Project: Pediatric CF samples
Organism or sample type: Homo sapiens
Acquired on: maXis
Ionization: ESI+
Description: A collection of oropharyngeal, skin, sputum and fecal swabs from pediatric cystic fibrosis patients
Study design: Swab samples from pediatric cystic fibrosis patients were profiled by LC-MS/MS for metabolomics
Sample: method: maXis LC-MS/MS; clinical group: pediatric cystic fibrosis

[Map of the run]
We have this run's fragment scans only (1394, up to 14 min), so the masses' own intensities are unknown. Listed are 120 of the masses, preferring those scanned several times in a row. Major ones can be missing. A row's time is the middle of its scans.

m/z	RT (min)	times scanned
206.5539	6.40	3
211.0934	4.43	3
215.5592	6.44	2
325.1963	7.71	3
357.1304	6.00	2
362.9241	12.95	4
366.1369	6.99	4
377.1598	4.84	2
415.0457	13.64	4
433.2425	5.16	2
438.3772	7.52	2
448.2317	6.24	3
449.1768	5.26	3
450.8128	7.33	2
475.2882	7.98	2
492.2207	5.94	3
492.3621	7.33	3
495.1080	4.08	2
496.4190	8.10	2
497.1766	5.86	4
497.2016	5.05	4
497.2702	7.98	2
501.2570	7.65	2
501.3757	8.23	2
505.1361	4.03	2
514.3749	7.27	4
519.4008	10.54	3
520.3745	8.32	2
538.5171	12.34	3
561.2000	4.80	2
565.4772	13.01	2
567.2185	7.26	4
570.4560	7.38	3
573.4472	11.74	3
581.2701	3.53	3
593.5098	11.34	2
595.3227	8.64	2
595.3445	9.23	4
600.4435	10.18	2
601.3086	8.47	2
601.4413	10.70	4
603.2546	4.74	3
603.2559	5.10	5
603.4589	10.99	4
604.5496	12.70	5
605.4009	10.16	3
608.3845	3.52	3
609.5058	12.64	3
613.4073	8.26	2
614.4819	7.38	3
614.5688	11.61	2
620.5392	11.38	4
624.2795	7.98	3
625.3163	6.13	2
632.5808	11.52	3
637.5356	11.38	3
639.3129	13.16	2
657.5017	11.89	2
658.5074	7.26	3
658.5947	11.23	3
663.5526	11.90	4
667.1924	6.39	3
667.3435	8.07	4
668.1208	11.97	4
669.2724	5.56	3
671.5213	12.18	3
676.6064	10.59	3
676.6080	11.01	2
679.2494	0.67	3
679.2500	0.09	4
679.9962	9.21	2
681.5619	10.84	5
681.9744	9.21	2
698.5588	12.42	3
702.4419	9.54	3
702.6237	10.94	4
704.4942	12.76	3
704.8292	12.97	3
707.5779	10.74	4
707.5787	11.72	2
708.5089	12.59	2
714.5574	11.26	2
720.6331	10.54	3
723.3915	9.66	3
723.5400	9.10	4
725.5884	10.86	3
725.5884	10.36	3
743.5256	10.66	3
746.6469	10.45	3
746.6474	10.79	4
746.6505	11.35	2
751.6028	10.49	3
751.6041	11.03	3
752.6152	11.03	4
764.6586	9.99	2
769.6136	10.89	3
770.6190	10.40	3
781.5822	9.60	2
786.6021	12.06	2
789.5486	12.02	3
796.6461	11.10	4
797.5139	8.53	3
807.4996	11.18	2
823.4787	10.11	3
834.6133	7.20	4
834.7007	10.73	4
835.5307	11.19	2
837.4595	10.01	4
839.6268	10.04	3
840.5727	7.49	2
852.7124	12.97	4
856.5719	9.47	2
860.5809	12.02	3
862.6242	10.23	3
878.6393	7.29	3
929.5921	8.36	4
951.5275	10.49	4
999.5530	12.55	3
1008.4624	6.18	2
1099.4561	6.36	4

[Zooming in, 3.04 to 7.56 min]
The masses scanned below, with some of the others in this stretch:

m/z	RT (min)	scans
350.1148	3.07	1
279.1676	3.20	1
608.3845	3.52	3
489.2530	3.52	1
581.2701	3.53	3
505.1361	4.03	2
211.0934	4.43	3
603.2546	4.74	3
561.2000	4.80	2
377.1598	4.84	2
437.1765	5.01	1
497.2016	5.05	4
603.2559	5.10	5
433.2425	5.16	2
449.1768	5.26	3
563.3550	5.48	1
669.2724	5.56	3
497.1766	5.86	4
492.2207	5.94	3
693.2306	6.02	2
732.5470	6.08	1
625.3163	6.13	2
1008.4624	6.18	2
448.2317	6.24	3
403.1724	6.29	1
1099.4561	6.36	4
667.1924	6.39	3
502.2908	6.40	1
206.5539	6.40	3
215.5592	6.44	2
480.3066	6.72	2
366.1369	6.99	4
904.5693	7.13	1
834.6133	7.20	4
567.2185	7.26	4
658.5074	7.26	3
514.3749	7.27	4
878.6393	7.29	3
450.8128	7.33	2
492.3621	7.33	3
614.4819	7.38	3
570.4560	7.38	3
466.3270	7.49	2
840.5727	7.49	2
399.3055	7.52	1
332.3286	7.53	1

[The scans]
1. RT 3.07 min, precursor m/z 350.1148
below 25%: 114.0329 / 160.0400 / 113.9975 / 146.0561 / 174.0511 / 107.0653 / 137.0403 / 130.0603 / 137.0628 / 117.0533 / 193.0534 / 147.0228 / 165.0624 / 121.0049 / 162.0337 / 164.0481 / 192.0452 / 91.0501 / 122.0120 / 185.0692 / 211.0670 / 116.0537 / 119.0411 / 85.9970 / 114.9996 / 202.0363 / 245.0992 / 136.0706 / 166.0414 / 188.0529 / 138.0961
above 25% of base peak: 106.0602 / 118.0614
[M+H]+ of C16H19N3O4S. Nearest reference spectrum Ampicillin, CC1(C)SC2C(NC(=O)C(N)c3ccccc3)C(=O)N2C1C(=O)O; the fit is partial, so an isomer is as likely. (Organoheterocyclic compounds > Lactams).
Fragment ions: 91.0501 = C2H7N2O2+; 118.0614 = C3H8N3O2+; 130.0603 = C4H8N3O2+; 146.0561 = C4H8N3O3+; 174.0511 = C5H8N3O4+

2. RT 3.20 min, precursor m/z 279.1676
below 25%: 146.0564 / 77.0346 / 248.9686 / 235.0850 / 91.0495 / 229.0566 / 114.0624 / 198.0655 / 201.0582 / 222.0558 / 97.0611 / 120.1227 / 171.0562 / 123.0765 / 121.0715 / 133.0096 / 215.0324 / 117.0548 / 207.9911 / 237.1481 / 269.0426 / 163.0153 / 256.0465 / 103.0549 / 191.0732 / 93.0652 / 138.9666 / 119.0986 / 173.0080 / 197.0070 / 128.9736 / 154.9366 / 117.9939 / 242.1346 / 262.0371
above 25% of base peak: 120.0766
Fragments with one fitting formula: 117.0548 C5H9O3+.

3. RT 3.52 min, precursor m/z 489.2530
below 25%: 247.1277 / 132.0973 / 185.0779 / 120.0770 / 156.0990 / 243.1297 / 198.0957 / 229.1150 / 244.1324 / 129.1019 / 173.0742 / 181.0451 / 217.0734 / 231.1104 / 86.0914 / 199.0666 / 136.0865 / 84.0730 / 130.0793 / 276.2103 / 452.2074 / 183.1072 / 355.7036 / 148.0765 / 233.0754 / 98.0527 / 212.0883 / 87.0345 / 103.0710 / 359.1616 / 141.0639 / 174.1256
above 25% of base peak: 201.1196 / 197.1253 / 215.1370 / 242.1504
Fragments with one fitting formula: 136.0865 C7H10N3+, 129.1019 C6H13N2O+.

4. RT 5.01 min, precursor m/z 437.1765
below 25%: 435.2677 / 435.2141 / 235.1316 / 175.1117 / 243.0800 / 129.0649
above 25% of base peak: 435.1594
Tentative composition C20H30NaO9+. This scan alone may not settle the call.

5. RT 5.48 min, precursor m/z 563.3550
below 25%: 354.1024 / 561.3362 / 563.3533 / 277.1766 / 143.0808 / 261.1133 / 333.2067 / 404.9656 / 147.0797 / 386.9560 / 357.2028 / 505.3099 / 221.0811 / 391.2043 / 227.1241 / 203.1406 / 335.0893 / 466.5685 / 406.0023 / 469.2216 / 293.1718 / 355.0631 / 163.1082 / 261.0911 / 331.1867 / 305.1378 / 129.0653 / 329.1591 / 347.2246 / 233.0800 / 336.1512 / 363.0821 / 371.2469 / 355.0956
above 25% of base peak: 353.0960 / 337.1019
Fragments with one fitting formula: 143.0808 C6H11N2O2+, 129.0653 C5H9N2O2+.

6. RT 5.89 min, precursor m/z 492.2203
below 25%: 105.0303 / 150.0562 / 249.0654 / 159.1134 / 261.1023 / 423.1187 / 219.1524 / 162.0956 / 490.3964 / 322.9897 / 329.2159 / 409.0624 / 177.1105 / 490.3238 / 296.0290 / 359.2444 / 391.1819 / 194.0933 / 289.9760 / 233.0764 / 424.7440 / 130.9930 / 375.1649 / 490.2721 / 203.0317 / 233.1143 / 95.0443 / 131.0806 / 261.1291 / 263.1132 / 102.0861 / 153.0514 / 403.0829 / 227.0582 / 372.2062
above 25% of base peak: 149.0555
Tentative composition C25H34NO9+. This scan alone may not settle the call. Much of the strong signal is not assigned to this ion.

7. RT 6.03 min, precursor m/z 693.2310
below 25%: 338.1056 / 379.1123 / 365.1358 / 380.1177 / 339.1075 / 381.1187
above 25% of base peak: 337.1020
Tentative composition C31H42NaO16+. This scan alone may not settle the call. Estimated probability 0.82.
Fragment ions: 337.1020 = C18H18NaO5+

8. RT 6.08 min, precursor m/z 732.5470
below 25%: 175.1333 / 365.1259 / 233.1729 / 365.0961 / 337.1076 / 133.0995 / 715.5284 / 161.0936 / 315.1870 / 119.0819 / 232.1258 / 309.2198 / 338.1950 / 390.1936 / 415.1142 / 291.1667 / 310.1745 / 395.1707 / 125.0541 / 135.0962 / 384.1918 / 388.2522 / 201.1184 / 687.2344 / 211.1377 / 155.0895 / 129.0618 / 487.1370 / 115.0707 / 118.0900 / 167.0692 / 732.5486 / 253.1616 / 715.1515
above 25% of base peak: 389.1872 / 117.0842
Tentative composition C36H78NO13+. This scan alone may not settle the call.

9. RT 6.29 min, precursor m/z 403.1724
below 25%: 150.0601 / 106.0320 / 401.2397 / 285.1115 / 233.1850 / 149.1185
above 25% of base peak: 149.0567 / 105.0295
Tentative composition C20H28NaO7+. This scan alone may not settle the call. Estimated probability 0.81.
Fragment ions: 149.0567 = C7H10NaO2+

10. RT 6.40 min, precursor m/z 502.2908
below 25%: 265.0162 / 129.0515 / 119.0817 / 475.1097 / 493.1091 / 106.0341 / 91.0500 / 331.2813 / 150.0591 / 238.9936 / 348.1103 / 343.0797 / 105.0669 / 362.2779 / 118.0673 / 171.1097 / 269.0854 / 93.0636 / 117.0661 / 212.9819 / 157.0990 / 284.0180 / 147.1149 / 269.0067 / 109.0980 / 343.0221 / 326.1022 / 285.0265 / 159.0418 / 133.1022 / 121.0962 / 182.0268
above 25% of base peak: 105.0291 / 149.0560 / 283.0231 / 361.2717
Lipid: LPE 20:4 (C25H44NO7P, [M+H]+).
Fragment ions: 159.0418 = C3H12O5P+; 361.2717 = C23H37O3+

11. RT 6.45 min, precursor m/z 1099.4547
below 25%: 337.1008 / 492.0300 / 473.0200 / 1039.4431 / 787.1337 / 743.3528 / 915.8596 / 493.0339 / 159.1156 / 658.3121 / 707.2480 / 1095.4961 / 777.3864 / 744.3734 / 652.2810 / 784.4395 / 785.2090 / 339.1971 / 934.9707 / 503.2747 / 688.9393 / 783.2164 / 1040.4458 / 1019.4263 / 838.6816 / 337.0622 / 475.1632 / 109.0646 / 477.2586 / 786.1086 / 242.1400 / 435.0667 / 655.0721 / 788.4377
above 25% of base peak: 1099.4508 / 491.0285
Fragments with one fitting formula: 159.1156 C12H15+, 109.0646 C7H9O+.

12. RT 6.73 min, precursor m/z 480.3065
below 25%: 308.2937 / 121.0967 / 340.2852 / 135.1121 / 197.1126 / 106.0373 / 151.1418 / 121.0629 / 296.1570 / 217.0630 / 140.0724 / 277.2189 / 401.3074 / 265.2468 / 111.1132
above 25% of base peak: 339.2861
Lipid: LPE 18:1 (C23H46NO7P, [M+H]+). Double-bond position and branching are not determined.
Fragment ions: 308.2937 = C20H38NO+; 340.2852 = C20H38NO3+

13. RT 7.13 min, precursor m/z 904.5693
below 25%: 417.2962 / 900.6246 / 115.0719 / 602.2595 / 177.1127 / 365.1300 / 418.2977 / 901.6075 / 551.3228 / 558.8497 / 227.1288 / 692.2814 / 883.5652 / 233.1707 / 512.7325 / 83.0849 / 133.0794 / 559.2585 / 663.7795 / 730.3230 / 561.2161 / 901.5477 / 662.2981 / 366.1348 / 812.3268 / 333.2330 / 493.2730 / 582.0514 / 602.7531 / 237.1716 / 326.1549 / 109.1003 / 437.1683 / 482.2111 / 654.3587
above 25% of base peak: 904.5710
Fragments with one fitting formula: 109.1003 C8H13+, 83.0849 C6H11+.

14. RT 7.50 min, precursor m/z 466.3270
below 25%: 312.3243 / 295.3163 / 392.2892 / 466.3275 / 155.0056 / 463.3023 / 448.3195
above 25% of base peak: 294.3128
Tentative composition C23H49NO6P+. The call may need more than this one scan.

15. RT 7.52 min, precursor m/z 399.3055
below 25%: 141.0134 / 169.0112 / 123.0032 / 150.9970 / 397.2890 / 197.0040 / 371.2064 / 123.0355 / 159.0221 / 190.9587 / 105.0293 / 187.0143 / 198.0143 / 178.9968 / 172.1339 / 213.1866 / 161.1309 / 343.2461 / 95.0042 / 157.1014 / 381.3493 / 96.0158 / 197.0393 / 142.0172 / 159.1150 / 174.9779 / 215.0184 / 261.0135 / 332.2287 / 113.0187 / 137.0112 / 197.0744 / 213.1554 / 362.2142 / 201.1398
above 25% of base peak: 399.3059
Fragments with one fitting formula: 157.1014 C12H13+.

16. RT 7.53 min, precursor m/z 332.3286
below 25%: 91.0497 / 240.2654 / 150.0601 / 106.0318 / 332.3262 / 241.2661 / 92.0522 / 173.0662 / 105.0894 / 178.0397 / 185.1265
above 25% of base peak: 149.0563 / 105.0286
Tentative composition C23H42N+. This scan alone may not settle the call. Much of the strong signal is not assigned to this ion.

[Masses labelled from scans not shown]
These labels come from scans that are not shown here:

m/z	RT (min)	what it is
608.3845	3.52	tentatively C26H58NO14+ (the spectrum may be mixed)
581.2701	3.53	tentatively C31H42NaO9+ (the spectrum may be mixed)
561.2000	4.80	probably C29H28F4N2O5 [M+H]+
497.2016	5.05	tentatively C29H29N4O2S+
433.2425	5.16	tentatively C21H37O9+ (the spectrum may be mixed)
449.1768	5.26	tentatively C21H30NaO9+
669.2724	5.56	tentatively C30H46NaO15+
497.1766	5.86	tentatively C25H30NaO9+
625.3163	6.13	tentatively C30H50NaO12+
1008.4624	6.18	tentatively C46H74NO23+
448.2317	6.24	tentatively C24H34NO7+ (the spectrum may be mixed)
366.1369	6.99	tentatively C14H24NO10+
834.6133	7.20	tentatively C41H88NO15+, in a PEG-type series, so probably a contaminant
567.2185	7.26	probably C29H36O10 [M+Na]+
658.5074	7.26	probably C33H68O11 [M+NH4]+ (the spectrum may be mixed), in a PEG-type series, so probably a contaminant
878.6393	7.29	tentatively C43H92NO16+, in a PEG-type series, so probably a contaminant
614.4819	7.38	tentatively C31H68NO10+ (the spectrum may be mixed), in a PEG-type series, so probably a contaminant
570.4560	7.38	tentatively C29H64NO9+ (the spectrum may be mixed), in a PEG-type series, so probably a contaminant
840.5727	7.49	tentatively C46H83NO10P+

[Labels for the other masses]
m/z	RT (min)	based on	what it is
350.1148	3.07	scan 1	tentatively Ampicillin or an isomer, C16H19N3O4S [M+H]+
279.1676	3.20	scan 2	unknown
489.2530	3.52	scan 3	unknown
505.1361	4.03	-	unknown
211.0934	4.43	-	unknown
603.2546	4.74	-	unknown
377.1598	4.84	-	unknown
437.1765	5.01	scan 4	tentatively C20H30NaO9+
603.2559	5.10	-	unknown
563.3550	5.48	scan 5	unknown
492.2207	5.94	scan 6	tentatively C25H34NO9+ (the spectrum may be mixed)
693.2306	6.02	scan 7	tentatively C31H42NaO16+
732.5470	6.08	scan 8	tentatively C36H78NO13+
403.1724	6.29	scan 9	tentatively C20H28NaO7+
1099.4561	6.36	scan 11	unknown
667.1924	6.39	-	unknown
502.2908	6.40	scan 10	LPE 20:4, C25H44NO7P [M+H]+
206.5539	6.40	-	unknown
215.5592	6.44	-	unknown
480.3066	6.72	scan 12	LPE 18:1, C23H46NO7P [M+H]+
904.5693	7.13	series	probably a PEG-type polymer or detergent, in a series 44.026 Da apart in neutral mass
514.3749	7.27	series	probably a PEG-type polymer or detergent, in a series 44.026 Da apart in neutral mass
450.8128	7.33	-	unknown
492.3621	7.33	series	probably a PEG-type polymer or detergent, in a series 44.026 Da apart in neutral mass
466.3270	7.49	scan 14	tentatively C23H49NO6P+
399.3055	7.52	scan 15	unknown
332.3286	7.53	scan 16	tentatively C23H42N+ (the spectrum may be mixed)